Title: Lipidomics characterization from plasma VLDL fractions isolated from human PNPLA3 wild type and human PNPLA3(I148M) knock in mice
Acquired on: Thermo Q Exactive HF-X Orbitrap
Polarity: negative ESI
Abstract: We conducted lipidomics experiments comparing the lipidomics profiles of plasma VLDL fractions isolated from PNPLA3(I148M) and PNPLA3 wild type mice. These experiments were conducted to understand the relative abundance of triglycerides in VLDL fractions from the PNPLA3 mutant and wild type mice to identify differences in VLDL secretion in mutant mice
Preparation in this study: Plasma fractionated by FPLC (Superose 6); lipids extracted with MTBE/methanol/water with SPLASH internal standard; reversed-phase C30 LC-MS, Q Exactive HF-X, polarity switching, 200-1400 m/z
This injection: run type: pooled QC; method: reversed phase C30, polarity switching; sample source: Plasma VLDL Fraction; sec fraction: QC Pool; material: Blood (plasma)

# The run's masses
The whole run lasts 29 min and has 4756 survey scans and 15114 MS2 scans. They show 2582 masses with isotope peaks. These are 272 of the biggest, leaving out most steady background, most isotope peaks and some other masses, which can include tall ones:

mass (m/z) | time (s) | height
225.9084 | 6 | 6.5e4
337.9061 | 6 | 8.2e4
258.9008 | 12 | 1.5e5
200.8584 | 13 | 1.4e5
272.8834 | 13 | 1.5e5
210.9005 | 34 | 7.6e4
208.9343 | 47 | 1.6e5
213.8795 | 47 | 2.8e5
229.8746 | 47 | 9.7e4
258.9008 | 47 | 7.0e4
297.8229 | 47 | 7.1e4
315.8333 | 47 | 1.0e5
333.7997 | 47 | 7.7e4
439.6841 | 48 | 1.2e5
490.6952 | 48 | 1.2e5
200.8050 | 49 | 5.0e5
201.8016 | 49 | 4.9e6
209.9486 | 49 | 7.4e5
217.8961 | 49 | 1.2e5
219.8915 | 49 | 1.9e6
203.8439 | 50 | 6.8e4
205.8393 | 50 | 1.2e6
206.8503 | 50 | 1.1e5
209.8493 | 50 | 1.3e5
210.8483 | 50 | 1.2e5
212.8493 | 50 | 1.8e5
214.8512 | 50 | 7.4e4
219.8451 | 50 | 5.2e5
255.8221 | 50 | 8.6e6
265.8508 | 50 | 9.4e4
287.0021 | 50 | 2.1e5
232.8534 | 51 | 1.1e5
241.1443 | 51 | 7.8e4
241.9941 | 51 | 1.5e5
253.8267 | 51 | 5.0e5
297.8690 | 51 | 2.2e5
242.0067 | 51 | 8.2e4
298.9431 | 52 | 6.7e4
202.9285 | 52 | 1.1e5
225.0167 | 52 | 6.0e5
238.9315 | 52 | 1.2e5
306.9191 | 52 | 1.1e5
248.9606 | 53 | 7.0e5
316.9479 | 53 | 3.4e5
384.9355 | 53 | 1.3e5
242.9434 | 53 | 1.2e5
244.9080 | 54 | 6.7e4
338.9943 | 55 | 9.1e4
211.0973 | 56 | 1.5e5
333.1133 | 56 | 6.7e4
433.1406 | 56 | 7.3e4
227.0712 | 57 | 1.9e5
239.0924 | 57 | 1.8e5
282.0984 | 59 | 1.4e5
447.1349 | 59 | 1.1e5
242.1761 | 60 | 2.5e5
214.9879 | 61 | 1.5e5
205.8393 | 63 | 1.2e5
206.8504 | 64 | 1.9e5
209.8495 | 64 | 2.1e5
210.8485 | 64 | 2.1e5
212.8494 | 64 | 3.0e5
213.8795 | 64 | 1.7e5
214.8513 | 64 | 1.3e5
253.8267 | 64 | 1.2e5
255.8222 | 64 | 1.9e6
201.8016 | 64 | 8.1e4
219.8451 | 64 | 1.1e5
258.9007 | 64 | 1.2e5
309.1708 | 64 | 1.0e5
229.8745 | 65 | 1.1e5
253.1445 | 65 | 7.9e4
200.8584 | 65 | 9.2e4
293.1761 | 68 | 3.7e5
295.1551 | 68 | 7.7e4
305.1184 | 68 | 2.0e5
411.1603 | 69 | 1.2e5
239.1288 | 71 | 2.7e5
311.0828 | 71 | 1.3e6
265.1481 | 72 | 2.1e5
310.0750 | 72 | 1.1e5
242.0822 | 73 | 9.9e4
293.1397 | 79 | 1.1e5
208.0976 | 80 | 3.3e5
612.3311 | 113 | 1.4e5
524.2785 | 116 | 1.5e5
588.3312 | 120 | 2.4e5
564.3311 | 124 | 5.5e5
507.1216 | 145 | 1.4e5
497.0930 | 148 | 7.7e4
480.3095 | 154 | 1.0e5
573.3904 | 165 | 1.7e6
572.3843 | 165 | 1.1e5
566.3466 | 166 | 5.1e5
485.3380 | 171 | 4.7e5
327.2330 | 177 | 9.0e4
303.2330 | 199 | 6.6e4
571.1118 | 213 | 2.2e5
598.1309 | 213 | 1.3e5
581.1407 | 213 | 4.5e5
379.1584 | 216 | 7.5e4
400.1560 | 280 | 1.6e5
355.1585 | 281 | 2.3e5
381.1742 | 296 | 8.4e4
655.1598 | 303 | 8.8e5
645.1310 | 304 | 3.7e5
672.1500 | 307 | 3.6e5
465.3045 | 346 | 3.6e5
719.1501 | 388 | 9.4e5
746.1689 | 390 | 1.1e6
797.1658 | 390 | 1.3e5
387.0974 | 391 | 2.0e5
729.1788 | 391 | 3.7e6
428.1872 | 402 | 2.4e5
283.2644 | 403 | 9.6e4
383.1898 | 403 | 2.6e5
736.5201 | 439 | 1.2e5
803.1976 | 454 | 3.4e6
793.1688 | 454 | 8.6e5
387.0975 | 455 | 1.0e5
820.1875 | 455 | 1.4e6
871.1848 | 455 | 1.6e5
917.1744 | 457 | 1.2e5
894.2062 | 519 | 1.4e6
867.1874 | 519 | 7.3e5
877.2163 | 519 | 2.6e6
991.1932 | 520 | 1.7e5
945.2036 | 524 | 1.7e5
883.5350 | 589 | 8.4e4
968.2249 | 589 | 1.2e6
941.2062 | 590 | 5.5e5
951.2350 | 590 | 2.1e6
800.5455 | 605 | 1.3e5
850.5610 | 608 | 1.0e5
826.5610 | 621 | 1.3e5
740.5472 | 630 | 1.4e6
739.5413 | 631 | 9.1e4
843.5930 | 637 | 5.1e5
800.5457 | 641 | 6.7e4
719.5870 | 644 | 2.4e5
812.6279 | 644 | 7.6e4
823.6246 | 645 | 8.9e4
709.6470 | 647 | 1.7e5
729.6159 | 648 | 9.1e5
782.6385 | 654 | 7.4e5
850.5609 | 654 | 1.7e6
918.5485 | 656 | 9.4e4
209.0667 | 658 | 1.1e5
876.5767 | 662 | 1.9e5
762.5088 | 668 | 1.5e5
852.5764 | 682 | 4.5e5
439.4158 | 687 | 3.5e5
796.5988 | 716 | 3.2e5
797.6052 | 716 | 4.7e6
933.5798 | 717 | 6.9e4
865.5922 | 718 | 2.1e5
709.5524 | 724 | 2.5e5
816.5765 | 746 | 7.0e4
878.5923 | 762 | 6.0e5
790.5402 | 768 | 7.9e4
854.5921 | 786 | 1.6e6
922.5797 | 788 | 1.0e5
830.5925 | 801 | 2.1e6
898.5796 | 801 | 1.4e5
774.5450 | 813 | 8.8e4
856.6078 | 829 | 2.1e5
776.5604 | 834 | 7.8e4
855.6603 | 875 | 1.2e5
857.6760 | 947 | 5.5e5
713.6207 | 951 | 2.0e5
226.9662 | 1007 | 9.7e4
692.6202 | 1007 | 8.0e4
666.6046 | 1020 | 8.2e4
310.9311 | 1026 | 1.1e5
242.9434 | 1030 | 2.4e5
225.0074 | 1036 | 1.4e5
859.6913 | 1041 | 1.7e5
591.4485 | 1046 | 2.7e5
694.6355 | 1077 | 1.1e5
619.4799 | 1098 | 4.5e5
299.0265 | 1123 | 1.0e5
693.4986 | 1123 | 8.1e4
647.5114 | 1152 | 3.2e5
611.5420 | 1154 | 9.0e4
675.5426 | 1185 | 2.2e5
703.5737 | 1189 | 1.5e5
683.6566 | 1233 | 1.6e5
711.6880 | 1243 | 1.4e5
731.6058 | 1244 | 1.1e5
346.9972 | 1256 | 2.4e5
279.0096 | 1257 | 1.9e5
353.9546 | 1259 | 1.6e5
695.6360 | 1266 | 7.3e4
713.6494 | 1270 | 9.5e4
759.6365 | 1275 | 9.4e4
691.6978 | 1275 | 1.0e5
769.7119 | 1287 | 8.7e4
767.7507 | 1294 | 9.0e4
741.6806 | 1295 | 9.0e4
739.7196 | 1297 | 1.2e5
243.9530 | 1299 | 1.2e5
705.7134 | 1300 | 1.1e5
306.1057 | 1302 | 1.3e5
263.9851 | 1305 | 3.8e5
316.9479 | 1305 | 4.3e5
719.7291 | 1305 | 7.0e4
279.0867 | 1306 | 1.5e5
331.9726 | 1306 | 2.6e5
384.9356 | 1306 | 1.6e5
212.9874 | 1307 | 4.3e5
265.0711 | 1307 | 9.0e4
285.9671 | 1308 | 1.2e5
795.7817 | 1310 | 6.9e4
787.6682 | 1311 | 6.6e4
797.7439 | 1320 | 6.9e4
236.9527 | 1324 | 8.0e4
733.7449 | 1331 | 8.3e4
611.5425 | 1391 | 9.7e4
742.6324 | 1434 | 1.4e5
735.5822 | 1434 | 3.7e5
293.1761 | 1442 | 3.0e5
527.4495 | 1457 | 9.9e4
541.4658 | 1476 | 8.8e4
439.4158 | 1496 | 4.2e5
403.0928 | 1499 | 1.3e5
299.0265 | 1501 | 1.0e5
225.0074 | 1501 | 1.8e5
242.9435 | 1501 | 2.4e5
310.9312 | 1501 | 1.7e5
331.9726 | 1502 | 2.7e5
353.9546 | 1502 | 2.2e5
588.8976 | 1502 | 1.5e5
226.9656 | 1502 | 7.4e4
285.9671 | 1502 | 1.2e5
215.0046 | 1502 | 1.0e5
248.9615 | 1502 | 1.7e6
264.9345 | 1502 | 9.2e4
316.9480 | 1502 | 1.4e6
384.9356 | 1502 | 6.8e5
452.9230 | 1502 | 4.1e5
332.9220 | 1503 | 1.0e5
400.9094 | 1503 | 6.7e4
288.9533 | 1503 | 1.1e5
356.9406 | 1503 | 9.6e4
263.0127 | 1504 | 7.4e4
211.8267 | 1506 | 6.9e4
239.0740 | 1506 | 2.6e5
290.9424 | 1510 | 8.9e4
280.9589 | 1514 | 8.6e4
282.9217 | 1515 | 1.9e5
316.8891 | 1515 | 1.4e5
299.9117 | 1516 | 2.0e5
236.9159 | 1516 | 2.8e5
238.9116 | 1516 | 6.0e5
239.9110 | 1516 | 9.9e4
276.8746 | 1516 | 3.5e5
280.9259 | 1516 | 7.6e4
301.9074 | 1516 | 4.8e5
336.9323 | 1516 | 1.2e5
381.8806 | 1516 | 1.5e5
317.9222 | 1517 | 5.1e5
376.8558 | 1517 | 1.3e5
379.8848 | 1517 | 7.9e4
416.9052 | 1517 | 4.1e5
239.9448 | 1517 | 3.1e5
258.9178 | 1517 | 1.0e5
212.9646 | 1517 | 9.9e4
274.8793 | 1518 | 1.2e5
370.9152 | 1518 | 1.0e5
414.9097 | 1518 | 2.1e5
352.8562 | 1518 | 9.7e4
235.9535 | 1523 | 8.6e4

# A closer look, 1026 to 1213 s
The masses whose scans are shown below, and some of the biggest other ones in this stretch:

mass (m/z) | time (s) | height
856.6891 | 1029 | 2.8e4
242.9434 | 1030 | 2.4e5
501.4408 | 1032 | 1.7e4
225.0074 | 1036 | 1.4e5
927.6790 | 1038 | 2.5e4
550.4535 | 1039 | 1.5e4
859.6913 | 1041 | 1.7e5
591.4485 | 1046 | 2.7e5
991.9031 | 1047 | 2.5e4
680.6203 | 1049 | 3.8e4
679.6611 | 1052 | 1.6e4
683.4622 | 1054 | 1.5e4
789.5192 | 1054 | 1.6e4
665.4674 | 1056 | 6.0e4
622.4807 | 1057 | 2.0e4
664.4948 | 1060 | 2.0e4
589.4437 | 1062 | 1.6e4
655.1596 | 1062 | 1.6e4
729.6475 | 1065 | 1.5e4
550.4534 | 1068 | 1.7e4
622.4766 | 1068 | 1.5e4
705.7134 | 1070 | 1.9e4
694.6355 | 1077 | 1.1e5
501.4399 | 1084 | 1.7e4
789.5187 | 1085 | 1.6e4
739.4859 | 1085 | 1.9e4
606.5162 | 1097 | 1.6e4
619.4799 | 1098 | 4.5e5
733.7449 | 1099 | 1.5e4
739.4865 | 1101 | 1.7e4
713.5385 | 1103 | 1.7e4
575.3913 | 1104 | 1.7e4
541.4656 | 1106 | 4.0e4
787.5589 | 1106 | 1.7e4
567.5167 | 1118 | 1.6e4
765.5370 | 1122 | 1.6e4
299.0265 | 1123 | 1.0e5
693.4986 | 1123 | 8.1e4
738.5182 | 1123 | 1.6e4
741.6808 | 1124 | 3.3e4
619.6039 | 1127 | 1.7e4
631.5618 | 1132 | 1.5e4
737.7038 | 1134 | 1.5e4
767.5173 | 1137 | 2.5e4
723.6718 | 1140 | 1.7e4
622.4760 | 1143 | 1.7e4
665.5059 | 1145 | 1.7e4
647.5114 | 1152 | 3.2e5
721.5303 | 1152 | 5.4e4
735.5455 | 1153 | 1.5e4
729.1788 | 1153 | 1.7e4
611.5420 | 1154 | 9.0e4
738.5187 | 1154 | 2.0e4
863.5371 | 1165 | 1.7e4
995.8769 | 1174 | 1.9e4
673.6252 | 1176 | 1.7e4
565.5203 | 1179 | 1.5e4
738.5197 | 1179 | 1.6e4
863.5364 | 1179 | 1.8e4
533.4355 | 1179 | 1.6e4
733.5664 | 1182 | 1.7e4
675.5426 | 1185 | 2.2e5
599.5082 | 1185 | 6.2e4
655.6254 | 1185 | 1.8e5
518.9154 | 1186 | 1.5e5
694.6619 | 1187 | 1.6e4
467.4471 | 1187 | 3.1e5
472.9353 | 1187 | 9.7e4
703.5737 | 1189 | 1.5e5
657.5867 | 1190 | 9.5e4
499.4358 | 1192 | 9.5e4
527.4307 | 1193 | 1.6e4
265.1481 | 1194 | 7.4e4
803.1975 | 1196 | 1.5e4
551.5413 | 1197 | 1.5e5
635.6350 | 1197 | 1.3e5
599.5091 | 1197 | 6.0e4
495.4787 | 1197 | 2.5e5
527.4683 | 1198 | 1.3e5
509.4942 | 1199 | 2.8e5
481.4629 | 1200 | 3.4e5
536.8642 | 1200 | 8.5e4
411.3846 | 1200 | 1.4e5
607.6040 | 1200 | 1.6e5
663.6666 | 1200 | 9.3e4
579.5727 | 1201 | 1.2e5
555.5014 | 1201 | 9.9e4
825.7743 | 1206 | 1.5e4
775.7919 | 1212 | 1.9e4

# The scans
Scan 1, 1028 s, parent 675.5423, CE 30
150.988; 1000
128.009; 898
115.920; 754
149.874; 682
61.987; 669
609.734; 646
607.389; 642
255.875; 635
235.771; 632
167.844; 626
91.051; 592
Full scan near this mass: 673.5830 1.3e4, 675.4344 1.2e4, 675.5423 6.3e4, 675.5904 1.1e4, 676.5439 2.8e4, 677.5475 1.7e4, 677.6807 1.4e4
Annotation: Reads as inorganic or metal-containing ion. Confidence 0.65.

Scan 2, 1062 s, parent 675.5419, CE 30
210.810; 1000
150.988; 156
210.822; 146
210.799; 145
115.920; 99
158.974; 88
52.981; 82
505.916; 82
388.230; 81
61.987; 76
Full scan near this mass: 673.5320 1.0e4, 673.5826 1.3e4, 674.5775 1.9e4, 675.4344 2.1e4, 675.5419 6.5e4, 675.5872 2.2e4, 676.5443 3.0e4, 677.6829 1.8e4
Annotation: Reads as inorganic or metal-containing ion. Confidence 0.65.

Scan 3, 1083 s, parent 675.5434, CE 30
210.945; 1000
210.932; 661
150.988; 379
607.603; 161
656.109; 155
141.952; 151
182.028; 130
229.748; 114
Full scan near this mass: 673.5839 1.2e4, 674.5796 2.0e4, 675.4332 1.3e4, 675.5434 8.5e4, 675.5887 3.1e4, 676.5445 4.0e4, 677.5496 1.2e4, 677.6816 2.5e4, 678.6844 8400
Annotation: Reads as inorganic or metal-containing ion. Confidence 0.65.

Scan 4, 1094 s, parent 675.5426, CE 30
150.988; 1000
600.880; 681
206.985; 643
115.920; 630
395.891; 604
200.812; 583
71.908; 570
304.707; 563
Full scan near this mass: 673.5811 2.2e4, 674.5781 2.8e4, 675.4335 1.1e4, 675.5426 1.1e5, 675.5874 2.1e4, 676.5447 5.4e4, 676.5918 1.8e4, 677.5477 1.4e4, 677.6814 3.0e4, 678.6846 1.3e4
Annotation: Reads as inorganic or metal-containing ion. Confidence 0.65.

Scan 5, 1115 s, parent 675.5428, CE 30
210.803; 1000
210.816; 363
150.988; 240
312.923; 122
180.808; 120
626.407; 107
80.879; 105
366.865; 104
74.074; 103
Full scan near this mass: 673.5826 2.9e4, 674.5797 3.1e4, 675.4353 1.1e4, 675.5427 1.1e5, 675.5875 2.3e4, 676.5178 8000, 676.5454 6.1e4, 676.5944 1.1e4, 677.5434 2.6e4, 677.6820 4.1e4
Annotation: Reads as inorganic or metal-containing ion. Confidence 0.65.

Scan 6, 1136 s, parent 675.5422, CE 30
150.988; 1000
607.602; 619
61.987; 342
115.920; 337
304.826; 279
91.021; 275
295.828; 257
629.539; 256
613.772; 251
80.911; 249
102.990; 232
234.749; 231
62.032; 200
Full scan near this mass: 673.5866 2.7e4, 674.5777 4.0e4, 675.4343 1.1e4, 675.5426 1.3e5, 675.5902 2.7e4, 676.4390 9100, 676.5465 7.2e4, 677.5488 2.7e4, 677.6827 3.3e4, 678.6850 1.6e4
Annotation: Reads as inorganic or metal-containing ion. Confidence 0.65.

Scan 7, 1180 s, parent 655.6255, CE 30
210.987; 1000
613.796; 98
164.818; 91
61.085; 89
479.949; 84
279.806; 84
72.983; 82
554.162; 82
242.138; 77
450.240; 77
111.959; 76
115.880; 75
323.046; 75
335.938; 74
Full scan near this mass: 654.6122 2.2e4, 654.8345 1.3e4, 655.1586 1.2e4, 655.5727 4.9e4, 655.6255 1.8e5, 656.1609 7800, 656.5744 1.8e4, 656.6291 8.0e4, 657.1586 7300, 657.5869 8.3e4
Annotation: Reads as inorganic or metal-containing ion. Confidence 0.65.

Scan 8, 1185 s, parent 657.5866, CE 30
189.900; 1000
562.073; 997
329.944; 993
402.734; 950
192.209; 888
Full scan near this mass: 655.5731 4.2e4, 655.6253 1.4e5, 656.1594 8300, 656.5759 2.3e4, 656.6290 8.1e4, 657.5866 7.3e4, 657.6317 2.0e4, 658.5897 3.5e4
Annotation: Reads as inorganic or metal-containing ion. Confidence 0.65.

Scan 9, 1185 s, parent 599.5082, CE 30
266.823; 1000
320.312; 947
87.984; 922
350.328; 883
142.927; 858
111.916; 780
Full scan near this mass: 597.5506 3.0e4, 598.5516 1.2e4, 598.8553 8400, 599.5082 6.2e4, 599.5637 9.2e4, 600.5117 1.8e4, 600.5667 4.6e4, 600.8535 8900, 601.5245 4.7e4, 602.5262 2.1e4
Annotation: Reads as inorganic or metal-containing ion. Confidence 0.65. The spectrum may be mixed.

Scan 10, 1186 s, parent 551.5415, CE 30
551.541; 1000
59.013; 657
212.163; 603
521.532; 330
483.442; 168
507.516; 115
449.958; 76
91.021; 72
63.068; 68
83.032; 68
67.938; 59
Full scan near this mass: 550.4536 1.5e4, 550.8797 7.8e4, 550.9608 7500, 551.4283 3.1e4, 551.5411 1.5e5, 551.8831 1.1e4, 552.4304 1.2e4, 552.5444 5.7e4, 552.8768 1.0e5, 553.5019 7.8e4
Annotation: Tentative composition C36H71O3-.

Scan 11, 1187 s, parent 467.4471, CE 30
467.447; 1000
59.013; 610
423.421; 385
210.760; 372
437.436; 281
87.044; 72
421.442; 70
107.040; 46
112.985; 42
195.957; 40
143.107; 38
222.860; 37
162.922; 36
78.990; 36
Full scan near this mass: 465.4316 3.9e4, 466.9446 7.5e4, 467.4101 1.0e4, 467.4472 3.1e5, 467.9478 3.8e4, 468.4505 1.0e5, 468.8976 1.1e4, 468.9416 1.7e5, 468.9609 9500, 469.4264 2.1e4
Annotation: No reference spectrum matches. No confident formula. Losses from the precursor: CH2O to 437.436.

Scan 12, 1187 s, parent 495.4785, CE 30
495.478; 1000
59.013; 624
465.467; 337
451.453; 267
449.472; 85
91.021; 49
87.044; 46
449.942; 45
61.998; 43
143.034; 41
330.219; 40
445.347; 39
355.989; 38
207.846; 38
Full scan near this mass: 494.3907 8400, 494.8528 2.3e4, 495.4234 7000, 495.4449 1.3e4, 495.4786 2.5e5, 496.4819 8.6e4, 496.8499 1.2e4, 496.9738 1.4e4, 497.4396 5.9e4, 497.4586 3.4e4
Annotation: The ion is C32H63O3-.

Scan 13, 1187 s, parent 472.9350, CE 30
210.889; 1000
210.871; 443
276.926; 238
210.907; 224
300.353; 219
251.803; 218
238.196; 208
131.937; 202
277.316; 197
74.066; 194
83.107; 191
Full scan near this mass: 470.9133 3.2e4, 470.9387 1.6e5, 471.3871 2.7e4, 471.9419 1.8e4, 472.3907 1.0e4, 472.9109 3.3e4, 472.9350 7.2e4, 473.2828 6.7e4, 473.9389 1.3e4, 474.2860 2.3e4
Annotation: Reads as inorganic or metal-containing ion. Confidence 0.65. The spectrum may be mixed.

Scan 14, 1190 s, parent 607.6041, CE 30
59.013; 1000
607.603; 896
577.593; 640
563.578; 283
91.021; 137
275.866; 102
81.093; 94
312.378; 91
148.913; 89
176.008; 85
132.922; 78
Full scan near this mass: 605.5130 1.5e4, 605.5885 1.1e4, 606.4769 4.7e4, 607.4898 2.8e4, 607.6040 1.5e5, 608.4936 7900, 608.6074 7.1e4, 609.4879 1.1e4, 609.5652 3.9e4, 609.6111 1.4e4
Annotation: Tentative composition C40H79O3-.

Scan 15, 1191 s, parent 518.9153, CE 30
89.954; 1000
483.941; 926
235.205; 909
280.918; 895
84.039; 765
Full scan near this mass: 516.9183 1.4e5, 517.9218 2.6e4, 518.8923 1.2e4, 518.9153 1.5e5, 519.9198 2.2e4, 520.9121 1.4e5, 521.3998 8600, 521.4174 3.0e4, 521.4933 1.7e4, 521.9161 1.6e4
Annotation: Reads as inorganic or metal-containing ion. Confidence 0.65.

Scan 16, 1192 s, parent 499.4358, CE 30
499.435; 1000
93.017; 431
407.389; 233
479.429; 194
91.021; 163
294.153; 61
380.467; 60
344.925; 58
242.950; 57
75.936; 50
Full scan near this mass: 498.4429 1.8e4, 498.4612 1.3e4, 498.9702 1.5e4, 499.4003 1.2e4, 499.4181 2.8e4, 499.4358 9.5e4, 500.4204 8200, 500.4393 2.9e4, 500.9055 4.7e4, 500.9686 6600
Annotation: Tentative composition C30H59O5-. This ion alone may not settle the call.

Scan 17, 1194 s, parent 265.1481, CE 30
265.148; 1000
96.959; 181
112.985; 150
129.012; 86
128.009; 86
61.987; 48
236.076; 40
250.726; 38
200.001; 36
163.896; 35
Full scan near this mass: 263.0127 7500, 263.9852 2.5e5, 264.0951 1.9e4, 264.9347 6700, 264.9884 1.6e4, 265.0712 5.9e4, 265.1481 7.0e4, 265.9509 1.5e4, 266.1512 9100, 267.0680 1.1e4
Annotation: The ion is C12H25O4S-. The spectrum may be mixed.

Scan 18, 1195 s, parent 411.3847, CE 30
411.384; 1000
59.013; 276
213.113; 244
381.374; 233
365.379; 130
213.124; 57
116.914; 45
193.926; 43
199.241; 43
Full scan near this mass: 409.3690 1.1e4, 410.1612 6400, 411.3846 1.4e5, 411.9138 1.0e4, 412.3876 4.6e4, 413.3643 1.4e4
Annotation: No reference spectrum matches. No confident formula. Losses from the precursor: CH2O to 381.374, CH2O2 to 365.379.

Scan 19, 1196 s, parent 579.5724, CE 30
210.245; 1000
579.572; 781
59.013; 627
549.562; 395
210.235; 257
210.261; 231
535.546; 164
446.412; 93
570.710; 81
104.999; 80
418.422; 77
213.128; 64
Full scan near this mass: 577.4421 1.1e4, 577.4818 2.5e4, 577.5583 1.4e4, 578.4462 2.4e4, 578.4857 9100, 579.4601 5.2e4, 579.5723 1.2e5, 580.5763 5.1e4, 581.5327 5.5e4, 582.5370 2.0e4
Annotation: Tentative composition C38H75O3-. This scan alone may not settle the call.

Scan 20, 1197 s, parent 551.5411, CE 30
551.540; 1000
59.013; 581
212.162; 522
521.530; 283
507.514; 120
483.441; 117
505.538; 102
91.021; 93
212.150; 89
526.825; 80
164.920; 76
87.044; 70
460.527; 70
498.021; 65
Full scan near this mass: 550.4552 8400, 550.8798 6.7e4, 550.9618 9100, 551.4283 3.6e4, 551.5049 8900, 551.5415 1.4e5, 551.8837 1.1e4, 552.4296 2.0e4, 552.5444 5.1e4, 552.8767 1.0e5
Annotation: Tentative composition C36H71O3-.

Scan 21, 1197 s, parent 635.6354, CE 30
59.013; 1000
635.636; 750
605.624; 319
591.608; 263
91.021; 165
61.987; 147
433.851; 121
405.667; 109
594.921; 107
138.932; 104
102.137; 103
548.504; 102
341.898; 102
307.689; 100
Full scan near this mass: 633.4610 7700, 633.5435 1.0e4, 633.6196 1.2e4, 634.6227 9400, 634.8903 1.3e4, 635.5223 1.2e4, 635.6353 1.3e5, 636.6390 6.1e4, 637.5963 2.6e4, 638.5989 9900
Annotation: Reads as inorganic or metal-containing ion. Confidence 0.65.

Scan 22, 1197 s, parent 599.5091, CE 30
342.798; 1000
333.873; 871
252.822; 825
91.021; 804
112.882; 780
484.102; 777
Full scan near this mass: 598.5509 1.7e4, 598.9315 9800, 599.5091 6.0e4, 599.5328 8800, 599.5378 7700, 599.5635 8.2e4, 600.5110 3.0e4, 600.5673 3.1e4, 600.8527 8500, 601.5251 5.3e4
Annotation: Reads as inorganic or metal-containing ion. Confidence 0.65. The spectrum may be mixed.

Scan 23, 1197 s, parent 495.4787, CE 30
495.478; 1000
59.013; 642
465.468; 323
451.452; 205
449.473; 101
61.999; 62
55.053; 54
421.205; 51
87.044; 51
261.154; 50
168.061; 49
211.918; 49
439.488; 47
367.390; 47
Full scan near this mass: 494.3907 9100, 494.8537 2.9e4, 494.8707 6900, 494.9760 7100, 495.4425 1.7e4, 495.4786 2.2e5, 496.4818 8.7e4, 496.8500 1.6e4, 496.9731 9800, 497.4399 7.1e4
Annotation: The ion is C32H63O3-.

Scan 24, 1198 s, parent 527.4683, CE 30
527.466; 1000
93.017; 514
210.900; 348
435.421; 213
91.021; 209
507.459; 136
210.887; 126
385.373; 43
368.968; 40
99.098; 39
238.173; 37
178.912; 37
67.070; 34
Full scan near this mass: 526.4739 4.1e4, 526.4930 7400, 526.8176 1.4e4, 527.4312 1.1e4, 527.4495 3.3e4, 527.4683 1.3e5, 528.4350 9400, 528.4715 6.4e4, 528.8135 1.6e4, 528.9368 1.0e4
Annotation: The ion is C32H63O5-. This ion alone may not settle the call. Some main peaks are unassigned, so the spectrum may be mixed.

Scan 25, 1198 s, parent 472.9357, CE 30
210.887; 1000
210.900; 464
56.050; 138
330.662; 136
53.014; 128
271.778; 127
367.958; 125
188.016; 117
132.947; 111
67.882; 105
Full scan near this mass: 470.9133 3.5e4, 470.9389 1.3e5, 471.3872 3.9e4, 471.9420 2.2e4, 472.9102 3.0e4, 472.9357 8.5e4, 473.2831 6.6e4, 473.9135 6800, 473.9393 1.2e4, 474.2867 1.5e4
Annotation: Reads as inorganic or metal-containing ion. Confidence 0.65. The spectrum may be mixed.

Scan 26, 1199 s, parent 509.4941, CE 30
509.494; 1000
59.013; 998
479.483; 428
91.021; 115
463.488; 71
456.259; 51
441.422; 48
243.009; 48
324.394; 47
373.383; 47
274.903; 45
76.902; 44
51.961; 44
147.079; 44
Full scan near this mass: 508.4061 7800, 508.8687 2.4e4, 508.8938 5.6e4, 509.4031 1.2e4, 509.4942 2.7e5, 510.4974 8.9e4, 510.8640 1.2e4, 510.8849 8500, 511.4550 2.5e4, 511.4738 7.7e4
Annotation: Tentative composition C33H65O3-.

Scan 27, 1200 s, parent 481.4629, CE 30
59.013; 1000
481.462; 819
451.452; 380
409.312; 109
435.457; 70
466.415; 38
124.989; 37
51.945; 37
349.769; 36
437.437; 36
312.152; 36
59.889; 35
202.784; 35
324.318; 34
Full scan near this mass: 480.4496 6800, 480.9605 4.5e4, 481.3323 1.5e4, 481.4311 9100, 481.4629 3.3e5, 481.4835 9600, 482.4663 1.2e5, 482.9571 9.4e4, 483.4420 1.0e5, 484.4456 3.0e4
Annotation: The ion is C31H61O3-.

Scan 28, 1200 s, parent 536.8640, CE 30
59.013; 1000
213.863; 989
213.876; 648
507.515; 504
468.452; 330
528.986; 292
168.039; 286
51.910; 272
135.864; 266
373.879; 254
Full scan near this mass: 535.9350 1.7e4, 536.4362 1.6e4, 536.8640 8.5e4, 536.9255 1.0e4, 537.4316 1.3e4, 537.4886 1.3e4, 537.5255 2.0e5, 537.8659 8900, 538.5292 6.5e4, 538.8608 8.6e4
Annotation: Reads as inorganic or metal-containing ion. Confidence 0.65.

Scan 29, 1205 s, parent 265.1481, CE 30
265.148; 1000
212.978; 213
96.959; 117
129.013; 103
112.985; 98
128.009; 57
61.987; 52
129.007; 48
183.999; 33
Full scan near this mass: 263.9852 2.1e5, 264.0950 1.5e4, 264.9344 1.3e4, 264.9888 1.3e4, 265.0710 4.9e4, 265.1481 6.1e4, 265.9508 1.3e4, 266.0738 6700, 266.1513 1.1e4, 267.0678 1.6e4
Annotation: The ion is C12H25O4S-. The spectrum may be mixed.

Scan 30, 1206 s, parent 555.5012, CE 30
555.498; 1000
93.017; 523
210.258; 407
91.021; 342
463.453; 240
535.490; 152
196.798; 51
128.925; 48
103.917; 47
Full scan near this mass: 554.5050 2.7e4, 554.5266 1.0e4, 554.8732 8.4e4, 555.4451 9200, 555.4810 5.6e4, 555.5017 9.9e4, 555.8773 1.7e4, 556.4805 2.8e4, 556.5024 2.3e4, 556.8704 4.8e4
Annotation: Tentative composition C34H67O5-. This ion alone may not settle the call. Some main peaks are unassigned, so the spectrum may be mixed.

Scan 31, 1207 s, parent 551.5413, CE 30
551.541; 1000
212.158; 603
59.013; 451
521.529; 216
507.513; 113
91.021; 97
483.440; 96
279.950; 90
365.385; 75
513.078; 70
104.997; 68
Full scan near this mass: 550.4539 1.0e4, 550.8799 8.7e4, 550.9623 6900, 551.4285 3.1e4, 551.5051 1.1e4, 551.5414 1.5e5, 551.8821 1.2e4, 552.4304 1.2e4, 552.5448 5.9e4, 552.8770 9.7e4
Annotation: Tentative composition C36H71O3-.

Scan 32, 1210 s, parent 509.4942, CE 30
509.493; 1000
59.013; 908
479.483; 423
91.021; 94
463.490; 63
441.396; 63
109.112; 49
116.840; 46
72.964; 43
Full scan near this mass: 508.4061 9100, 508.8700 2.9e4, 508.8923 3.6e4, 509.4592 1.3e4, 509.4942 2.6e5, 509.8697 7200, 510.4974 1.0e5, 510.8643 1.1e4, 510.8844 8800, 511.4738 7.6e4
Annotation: Tentative composition C33H65O3-.

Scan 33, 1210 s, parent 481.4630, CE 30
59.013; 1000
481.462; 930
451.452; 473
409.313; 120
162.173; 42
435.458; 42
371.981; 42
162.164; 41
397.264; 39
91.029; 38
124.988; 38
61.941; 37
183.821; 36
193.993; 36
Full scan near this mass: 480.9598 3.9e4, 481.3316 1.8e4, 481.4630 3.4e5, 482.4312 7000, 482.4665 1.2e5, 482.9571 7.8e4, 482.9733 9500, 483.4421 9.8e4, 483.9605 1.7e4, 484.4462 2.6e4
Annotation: The ion is C31H61O3-.

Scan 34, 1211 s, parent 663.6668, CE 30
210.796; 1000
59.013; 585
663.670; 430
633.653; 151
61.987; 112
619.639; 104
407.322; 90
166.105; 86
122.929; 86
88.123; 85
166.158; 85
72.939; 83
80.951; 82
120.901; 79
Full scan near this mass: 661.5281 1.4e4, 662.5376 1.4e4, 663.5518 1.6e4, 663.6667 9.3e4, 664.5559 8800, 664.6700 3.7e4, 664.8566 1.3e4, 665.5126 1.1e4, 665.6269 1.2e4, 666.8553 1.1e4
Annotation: Reads as inorganic or metal-containing ion. Confidence 0.65.

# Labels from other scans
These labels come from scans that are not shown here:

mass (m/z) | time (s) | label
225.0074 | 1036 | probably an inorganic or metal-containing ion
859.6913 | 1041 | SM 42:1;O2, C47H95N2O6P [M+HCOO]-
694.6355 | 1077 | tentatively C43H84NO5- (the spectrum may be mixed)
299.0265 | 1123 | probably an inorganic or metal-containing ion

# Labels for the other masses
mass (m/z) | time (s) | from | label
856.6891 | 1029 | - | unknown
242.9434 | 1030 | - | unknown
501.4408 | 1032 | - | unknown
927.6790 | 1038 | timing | probably [M+HCOO+HCOONa]- of the molecule that gives 859.6913 (SM 42:1;O2)
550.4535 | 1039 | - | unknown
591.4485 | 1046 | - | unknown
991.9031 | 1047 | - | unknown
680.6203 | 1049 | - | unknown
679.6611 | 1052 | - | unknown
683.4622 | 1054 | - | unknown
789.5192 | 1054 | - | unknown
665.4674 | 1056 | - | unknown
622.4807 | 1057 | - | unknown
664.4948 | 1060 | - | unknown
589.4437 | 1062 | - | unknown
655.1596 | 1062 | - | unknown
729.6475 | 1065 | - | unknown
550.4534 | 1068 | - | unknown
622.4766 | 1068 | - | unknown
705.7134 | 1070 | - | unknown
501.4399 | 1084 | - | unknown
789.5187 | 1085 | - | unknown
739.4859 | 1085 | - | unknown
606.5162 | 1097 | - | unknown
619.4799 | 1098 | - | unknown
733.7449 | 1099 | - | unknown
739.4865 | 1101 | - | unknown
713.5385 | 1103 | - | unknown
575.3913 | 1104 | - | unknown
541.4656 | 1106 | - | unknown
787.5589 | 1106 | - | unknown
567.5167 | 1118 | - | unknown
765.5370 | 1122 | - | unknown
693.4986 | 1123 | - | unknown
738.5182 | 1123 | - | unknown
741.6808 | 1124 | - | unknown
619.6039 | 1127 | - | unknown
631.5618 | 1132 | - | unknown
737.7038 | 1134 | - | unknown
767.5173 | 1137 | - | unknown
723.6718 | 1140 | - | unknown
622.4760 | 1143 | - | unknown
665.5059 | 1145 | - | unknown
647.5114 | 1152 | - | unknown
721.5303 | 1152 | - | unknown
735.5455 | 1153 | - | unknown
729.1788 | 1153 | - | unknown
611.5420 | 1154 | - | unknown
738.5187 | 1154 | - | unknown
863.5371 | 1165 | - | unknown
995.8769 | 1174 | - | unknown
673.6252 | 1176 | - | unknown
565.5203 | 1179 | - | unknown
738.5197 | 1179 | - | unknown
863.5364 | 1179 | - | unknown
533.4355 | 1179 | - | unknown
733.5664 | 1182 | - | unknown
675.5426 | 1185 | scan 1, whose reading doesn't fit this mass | unknown
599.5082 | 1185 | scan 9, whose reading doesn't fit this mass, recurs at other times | unknown (perhaps background, or a peak's tail)
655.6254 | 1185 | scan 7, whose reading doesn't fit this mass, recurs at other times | unknown (perhaps background, or a peak's tail)
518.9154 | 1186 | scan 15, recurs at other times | probably an inorganic or metal-containing ion (perhaps background, or a peak's tail)
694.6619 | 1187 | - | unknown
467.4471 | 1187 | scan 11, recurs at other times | unknown (perhaps background, or a peak's tail)
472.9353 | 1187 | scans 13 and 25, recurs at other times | probably an inorganic or metal-containing ion (perhaps background, or a peak's tail)
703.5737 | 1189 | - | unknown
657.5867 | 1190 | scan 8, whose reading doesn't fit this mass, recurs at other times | unknown (perhaps background, or a peak's tail)
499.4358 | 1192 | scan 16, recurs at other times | tentatively C30H59O5- (perhaps background, or a peak's tail)
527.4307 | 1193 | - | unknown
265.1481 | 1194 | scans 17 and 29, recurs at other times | probably C12H25O4S- (the spectrum may be mixed) (perhaps background, or a peak's tail)
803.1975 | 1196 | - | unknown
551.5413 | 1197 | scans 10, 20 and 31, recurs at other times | tentatively C36H71O3- (perhaps background, or a peak's tail)
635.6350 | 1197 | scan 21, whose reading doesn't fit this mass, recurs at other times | unknown (perhaps background, or a peak's tail)
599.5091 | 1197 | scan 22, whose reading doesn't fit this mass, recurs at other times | unknown (perhaps background, or a peak's tail)
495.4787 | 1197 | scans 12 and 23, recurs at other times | probably C32H63O3- (perhaps background, or a peak's tail)
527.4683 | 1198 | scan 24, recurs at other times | probably C32H63O5- (the spectrum may be mixed) (perhaps background, or a peak's tail)
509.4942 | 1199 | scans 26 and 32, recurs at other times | tentatively C33H65O3- (perhaps background, or a peak's tail)
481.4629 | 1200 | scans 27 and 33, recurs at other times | probably C31H61O3- (perhaps background, or a peak's tail)
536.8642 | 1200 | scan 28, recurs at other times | probably an inorganic or metal-containing ion (perhaps background, or a peak's tail)
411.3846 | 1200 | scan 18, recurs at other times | unknown (perhaps background, or a peak's tail)
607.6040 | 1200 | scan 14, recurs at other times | tentatively C40H79O3- (perhaps background, or a peak's tail)
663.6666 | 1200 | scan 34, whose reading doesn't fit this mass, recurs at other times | unknown (perhaps background, or a peak's tail)
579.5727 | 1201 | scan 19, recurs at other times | tentatively C38H75O3- (perhaps background, or a peak's tail)
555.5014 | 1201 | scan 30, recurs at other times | tentatively C34H67O5- (the spectrum may be mixed) (perhaps background, or a peak's tail)
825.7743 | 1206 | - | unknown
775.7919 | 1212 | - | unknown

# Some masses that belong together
- At 1041 s, 2 masses probably come from one molecule, SM 42:1;O2 (C47H95N2O6P): 859.6913 [M+HCOO]- and 927.6790 [M+HCOO+HCOONa]-.